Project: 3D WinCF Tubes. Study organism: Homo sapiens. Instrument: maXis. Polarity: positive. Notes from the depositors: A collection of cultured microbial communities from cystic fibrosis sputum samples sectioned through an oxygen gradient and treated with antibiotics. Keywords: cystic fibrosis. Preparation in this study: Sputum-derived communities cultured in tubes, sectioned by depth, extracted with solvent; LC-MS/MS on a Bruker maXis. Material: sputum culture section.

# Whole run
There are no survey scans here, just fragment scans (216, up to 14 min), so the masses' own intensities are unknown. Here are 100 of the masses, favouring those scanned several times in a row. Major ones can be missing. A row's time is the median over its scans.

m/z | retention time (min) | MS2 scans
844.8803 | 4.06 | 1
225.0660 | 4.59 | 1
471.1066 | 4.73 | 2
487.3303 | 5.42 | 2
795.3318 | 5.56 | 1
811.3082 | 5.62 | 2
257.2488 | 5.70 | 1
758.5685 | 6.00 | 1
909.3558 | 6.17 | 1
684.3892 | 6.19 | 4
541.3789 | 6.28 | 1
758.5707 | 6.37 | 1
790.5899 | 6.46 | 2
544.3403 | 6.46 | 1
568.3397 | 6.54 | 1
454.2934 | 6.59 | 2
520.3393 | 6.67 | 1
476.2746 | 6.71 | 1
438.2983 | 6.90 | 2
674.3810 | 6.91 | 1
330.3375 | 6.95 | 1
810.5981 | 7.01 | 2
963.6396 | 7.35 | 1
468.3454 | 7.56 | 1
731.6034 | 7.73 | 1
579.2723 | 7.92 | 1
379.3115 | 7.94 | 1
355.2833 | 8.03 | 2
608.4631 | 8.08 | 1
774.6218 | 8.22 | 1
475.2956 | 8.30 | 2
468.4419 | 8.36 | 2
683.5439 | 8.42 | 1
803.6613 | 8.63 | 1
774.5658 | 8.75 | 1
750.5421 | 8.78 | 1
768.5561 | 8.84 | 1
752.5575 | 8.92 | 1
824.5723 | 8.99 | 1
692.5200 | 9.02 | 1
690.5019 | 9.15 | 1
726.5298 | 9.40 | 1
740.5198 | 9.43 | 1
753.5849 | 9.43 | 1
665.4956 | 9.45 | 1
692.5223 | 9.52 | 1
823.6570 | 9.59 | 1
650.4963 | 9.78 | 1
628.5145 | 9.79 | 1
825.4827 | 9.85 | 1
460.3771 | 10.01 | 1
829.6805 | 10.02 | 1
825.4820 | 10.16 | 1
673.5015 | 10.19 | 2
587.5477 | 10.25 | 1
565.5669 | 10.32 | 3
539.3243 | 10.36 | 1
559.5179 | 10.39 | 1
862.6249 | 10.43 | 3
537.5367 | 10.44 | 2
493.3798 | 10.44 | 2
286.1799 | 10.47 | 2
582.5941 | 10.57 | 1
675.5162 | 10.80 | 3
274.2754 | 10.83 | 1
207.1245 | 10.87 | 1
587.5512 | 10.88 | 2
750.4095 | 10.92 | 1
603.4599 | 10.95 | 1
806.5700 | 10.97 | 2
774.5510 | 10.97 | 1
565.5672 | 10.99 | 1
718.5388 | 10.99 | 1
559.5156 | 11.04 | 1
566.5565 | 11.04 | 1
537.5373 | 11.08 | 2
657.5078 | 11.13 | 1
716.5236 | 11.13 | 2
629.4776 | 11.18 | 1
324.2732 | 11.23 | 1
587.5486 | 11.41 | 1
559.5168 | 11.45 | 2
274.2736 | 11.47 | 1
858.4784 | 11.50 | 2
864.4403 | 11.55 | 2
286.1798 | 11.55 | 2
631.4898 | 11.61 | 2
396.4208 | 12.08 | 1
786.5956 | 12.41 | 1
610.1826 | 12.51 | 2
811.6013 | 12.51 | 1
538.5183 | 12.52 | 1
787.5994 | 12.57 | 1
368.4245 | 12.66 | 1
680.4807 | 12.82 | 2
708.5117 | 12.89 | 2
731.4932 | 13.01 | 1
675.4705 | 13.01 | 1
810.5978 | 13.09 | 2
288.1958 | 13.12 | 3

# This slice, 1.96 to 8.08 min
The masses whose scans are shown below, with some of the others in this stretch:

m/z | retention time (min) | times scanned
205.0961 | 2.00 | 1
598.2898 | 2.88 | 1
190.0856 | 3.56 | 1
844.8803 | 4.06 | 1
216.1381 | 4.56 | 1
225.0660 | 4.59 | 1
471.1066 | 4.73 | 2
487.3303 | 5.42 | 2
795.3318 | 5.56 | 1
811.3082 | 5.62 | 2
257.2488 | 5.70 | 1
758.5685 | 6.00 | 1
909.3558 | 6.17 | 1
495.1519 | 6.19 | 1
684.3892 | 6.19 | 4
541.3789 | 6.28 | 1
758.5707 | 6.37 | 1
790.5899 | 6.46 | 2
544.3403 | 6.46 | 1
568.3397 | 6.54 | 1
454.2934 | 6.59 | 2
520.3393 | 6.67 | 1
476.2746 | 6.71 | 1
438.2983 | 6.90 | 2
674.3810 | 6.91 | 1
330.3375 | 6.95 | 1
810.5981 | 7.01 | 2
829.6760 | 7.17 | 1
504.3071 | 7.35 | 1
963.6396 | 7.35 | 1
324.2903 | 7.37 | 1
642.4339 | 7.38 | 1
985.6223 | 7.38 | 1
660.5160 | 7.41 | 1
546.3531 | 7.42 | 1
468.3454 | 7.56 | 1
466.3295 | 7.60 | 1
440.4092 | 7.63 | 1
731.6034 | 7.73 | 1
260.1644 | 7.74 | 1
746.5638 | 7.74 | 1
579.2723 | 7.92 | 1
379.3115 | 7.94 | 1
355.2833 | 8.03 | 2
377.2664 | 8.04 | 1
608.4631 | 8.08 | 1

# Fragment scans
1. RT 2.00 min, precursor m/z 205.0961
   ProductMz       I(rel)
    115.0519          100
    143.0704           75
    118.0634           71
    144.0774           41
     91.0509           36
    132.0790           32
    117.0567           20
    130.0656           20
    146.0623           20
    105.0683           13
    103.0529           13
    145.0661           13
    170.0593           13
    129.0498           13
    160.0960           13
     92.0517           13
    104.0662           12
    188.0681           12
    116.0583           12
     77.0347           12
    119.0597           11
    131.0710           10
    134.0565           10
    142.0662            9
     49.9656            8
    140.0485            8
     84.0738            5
Mass differences fit NH3 to 188.0681, H2O + NH3 to 170.0593. Fragments with one fitting formula: 130.0656 C9H8N+. Commonly read as 130.0656 (indole methylene), though other structures fit. No formula scored well. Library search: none.

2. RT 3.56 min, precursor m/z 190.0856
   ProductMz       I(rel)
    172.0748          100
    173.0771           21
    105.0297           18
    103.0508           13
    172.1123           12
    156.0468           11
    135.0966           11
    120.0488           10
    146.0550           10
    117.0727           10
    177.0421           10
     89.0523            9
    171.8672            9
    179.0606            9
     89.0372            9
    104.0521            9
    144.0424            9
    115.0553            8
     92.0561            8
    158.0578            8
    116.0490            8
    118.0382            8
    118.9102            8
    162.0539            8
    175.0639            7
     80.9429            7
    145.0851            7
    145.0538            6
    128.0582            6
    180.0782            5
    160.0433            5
Ion C11H12NO2+, likely [M+H]+ of C11H11NO2; structure open. Some main peaks are unassigned, so the spectrum may be mixed.

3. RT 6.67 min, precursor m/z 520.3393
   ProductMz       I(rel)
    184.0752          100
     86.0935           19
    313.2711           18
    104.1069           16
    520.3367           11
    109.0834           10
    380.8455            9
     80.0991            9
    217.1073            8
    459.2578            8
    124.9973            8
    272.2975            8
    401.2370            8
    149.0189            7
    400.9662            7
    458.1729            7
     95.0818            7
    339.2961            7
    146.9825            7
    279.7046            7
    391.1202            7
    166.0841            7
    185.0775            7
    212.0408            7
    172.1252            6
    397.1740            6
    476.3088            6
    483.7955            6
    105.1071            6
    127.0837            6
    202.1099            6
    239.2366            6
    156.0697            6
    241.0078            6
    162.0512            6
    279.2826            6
Tentatively the lipid LPC 18:2 (C26H50NO7P, [M+H]+). Confidence 0.58.
Peak assignments:
520.3367: C26H51NO7P+ precursor
476.3088: C24H47NO6P+ (C2H4O lost)
313.2711: C19H37O3+
239.2366: C16H31O+
146.9825: C4H4O4P+
104.1069: C5H14NO+

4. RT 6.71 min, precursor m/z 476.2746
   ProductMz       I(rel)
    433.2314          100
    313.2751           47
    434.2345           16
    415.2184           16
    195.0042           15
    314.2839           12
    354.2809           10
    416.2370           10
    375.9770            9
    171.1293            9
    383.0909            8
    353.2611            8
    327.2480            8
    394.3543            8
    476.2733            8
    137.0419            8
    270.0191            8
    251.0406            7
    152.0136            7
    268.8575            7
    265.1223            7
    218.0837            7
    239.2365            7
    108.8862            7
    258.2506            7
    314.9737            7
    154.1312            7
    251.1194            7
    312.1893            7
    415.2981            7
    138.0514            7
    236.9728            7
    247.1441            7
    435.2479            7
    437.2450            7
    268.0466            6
Tentatively the lipid LPE 16:0 (C21H44NO7P, [M+Na]+). Confidence 0.52.
Peak assignments:
476.2733: C21H44NNaO7P+ precursor
433.2314: C19H39NaO7P+ (C2H5N lost)
415.2184: C19H37NaO6P+ (C2H7NO lost)
327.2480: C17H36NaO4+ (C4H8NO3P lost)
313.2751: C19H37O3+ (C2H7NNaO4P lost)
239.2365: C16H31O+
138.0514: C5H9NNaO2+

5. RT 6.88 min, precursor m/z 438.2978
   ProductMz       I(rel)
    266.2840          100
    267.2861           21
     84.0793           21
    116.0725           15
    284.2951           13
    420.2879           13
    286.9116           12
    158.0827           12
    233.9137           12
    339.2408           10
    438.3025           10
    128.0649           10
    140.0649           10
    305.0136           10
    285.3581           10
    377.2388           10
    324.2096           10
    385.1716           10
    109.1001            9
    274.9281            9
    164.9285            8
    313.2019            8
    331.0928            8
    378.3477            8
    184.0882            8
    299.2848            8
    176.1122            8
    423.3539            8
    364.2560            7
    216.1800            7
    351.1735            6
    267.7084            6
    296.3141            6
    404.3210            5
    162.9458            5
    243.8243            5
Tentatively the lipid LPE O-16:1 (C21H44NO6P, [M+H]+). Confidence 0.58.
Peak assignments:
420.2879: C21H43NO5P+ (H2O lost)
284.2951: C18H38NO+ (C3H7O5P lost)
266.2840: C18H36N+ (C3H9O6P lost)
109.1001: C8H13+
84.0793: C5H10N+

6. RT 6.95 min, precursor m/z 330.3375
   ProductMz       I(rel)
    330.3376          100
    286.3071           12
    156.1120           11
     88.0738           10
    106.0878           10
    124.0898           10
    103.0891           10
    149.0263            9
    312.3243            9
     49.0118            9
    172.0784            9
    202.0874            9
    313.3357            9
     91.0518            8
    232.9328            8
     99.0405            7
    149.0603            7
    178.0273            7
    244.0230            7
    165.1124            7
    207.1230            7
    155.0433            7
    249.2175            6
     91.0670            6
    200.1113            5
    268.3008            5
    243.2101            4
Tentative composition C20H44NO2+.

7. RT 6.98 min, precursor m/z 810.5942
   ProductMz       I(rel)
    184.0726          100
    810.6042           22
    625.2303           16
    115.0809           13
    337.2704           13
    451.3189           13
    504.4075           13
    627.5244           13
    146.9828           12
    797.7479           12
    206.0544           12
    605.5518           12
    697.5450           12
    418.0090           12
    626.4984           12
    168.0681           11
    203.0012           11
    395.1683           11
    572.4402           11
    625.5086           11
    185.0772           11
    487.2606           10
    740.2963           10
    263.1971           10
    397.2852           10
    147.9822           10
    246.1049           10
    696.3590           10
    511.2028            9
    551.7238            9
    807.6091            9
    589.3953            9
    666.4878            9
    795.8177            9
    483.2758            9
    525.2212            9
Tentatively the lipid PC 38:4 (C46H84NO8P, [M+H]+). This scan alone may not settle the call. Confidence 0.70.
Peak assignments:
810.6042: C46H85NO8P+ precursor
605.5518: C39H73O4+
572.4402: C32H63NO5P+
451.3189: C23H48O6P+
337.2704: C21H37O3+
146.9828: C4H4O4P+

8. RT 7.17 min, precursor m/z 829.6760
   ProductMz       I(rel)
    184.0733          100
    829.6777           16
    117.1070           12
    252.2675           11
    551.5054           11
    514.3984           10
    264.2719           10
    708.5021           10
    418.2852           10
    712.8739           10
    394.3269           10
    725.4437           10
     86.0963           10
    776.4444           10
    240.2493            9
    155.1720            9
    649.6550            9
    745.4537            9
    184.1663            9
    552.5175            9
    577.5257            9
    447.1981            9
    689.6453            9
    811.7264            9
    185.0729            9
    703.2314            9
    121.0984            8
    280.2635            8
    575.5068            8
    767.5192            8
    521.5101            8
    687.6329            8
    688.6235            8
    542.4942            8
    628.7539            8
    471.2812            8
Tentatively the lipid SM 42:2;O3 (C47H93N2O7P, [M+H]+). This scan alone may not settle the call. Confidence 0.68.
Peak assignments:
829.6777: C47H94N2O7P+ precursor
688.6235: C44H82NO4+
514.3984: C29H57NO4P+
394.3269: C24H44NO3+
280.2635: C18H34NO+
252.2675: C17H34N+
86.0963: C5H12N+

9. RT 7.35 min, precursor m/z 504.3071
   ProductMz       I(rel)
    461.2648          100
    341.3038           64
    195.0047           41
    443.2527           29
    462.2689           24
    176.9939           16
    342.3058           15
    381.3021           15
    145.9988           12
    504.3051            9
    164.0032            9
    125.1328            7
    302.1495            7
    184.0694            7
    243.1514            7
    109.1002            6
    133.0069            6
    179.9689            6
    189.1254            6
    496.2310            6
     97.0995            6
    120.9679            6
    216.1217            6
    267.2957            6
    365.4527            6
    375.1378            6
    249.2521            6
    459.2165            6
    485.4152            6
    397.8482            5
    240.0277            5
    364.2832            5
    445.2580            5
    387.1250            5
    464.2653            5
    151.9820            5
[M+Na]+ of C23H48NO7P. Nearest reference: LPE 18:0; the fit is partial.
Peak assignments:
504.3051: C23H48NNaO7P+ precursor
461.2648: C21H43NaO7P+ (C2H5N lost)
443.2527: C21H41NaO6P+ (C2H7NO lost)
341.3038: C21H41O3+ (C2H7NNaO4P lost)
145.9988: C4H5NO3P+
120.9679: C2H2O4P+
109.1002: C8H13+
97.0995: C7H13+

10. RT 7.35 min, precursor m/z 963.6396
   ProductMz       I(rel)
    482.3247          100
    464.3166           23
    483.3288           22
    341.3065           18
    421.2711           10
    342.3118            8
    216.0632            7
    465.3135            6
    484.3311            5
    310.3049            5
Elutes with scan 9, and together they fit one molecule, C23H48NO7P, as [M+Na]+ there and [2M+H]+ here. The ion is then C46H97N2O14P2+.

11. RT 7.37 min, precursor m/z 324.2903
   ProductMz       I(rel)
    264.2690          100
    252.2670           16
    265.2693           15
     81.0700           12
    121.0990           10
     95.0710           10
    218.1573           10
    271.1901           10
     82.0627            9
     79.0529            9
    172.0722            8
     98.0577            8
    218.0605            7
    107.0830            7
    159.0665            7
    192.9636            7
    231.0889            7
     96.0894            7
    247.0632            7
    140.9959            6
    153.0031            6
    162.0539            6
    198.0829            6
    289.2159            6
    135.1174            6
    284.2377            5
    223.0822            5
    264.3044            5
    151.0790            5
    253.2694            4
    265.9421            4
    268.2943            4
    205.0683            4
Composition C20H38NO2+; not identified further. Confidence 0.98. Likely class: Sphingolipids.
Peak assignments:
264.2690: C18H34N+ (C2H4O2 lost)
252.2670: C17H34N+ (C3H4O2 lost)
135.1174: C10H15+ (C10H23NO2 lost)
81.0700: C6H9+
79.0529: C6H7+

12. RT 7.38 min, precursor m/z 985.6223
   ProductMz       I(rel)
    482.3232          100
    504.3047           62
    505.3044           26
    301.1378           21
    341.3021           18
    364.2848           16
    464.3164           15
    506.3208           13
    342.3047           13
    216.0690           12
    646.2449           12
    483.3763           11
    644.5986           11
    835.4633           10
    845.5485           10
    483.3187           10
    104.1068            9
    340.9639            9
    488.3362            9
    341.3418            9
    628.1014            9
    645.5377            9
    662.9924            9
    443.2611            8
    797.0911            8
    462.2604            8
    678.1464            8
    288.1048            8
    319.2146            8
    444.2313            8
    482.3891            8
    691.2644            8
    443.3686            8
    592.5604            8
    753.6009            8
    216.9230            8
Elutes with scan 9, and together they fit one molecule, C23H48NO7P, as [M+Na]+ there and [2M+Na]+ here. So this ion is probably C46H96N2NaO14P2+.
Peak assignments:
341.3418: C22H45O2+
104.1068: C5H14NO+

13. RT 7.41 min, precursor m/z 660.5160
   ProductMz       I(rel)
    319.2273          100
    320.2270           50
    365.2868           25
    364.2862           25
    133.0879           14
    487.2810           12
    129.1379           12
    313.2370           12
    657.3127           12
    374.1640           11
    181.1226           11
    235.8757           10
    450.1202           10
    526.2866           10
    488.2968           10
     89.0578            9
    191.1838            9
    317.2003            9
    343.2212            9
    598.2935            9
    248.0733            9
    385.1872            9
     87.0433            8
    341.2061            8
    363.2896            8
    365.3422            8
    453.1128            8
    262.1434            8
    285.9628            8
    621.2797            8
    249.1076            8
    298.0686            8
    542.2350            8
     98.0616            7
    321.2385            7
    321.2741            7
Tentative composition C40H70NO6+. This scan alone may not settle the call. Confidence 0.80.
Peak assignments:
365.3422: C24H45O2+
365.2868: C19H41O6+
364.2862: C22H38NO3+
363.2896: C23H39O3+
321.2385: C20H33O3+
319.2273: C20H31O3+
313.2370: C18H33O4+
262.1434: C15H20NO3+
181.1226: C11H17O2+
87.0433: C4H7O2+

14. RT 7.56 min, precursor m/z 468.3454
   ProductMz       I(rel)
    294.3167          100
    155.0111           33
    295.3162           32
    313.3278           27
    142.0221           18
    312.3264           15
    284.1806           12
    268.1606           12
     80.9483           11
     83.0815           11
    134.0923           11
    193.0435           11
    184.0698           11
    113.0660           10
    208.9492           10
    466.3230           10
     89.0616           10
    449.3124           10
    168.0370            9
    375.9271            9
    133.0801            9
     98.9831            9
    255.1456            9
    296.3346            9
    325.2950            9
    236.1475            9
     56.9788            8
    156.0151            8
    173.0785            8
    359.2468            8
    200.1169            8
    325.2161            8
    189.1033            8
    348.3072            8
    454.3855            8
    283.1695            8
Tentatively the lipid LPE O-18:0 (C23H50NO6P, [M+H]+).

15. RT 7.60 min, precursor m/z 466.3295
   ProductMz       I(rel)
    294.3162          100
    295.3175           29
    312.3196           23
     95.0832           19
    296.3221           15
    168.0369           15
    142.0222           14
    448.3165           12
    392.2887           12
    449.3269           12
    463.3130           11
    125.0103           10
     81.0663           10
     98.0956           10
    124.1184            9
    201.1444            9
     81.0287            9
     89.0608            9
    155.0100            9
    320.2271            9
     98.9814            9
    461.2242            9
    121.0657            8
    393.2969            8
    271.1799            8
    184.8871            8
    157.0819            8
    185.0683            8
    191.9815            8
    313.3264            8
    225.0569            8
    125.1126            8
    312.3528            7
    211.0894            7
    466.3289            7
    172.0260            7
Tentatively the lipid LPE O-18:1 (C23H48NO6P, [M+H]+). Confidence 0.58.
Peak assignments:
466.3289: C23H49NO6P+ precursor
448.3165: C23H47NO5P+ (H2O lost)
392.2887: C20H43NO4P+ (C3H6O2 lost)
294.3162: C20H40N+ (C3H9O6P lost)
155.0100: C3H8O5P+
121.0657: C8H9O+
98.0956: C6H12N+

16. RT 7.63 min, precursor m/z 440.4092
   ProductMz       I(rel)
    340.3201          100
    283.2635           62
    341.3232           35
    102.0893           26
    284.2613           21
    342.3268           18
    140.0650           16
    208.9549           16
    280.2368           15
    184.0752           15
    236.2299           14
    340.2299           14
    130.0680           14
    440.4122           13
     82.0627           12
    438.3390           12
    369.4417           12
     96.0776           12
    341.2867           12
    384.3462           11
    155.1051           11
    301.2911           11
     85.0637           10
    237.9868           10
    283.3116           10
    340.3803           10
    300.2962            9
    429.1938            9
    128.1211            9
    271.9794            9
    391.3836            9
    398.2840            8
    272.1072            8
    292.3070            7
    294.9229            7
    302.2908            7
Composition C27H54NO3+; not identified further. This scan alone may not settle the call.

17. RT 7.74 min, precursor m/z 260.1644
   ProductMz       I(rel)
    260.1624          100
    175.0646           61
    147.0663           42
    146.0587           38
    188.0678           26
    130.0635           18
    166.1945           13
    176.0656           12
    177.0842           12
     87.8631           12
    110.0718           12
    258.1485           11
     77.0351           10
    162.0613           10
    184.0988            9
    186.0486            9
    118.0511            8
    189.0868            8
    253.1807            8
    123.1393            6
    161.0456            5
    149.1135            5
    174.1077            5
[M+H]+ of C16H21NO2; best candidate, uncertain: 2-heptyl-3-hydroxy-4(1H)-Quinolone, CCCCCCCc1nc2ccccc2c(O)c1O.

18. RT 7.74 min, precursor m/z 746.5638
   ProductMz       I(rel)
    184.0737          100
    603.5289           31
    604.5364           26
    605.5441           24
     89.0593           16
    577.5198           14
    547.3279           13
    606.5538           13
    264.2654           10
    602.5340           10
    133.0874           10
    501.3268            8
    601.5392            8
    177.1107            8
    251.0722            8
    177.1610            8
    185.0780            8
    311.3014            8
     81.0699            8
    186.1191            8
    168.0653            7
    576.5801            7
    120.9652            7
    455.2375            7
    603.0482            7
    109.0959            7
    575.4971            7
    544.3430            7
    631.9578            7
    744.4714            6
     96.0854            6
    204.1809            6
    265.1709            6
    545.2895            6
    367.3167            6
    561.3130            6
Tentative composition C41H81NO8P+. Confidence 0.58.
Peak assignments:
606.5538: C35H77NO4P+ (C6H4O4 lost)
604.5364: C35H75NO4P+ (C6H6O4 lost)
575.4971: C37H67O4+
367.3167: C23H43O3+
264.2654: C18H34N+
168.0653: C8H10NO3+
81.0699: C6H9+

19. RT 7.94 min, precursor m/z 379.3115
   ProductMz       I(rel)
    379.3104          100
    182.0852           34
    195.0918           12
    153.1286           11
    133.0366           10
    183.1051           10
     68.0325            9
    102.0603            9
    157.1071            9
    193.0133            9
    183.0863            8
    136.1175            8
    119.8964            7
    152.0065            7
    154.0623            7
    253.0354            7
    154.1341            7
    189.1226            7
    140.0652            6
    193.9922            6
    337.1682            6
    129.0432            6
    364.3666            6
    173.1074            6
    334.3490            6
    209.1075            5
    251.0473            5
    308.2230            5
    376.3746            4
Tentative composition C24H40N2Na+. This scan alone may not settle the call.

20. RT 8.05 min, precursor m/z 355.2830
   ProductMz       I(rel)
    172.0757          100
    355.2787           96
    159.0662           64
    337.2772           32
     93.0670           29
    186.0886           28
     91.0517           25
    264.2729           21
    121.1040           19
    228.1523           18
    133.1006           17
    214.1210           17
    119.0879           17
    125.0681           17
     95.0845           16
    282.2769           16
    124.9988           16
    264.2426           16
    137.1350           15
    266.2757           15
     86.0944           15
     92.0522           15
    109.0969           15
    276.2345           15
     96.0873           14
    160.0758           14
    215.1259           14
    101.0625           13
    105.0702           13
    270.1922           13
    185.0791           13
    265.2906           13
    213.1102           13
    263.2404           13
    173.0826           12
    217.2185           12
Tentative composition C21H39O4+.

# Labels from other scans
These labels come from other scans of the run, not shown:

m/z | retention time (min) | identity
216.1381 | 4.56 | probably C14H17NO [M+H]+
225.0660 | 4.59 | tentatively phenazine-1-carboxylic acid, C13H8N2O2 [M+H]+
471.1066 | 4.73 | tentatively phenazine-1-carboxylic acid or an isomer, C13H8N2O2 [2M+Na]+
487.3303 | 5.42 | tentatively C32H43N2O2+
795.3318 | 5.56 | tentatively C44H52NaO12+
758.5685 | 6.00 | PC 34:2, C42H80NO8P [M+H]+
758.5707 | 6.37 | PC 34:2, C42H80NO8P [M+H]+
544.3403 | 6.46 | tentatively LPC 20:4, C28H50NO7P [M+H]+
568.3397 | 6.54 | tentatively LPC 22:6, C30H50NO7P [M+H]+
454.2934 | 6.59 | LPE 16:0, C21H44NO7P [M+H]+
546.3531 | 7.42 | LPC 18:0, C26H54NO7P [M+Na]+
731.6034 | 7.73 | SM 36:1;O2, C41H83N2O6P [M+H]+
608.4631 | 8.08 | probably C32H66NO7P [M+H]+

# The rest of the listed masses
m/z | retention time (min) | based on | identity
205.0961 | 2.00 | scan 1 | unlabelled
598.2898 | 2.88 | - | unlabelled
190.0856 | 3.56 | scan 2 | probably C11H11NO2 [M+H]+ (the spectrum may be mixed)
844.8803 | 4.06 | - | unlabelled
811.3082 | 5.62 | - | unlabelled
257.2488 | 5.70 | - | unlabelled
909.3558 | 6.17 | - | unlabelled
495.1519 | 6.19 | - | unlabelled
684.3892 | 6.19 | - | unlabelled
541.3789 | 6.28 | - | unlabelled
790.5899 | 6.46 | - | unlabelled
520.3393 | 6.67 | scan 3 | tentatively LPC 18:2, C26H50NO7P [M+H]+
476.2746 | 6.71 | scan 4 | tentatively LPE 16:0, C21H44NO7P [M+Na]+
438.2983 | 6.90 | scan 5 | tentatively LPE O-16:1, C21H44NO6P [M+H]+
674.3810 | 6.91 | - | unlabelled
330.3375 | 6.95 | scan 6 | tentatively C20H44NO2+
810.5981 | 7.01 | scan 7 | tentatively PC 38:4, C46H84NO8P [M+H]+
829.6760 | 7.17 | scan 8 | tentatively SM 42:2;O3, C47H93N2O7P [M+H]+
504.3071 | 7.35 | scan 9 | tentatively LPE 18:0 or an isomer, C23H48NO7P [M+Na]+
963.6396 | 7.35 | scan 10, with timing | probably [2M+H]+ of the molecule that gives 504.3071 (tentatively LPE 18:0 or an isomer)
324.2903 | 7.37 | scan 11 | C20H38NO2+
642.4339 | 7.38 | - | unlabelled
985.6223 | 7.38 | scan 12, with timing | probably [2M+Na]+ of the molecule that gives 504.3071 (tentatively LPE 18:0 or an isomer)
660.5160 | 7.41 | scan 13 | tentatively C40H70NO6+
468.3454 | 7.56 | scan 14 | tentatively LPE O-18:0, C23H50NO6P [M+H]+
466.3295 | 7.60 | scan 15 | tentatively LPE O-18:1, C23H48NO6P [M+H]+
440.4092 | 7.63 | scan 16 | probably C27H54NO3+
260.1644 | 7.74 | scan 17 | tentatively 2-heptyl-3-hydroxy-4(1H)-Quinolone, C16H21NO2 [M+H]+
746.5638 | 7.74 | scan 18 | tentatively C41H81NO8P+
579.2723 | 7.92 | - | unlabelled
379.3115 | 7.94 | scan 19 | tentatively C24H40N2Na+
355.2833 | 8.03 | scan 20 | tentatively C21H39O4+
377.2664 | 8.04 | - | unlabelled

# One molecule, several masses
- At 7.35 min, 3 masses probably come from one molecule, tentatively LPE 18:0 or an isomer (C23H48NO7P): 504.3071 [M+Na]+, 963.6396 [2M+H]+ and 985.6223 [2M+Na]+.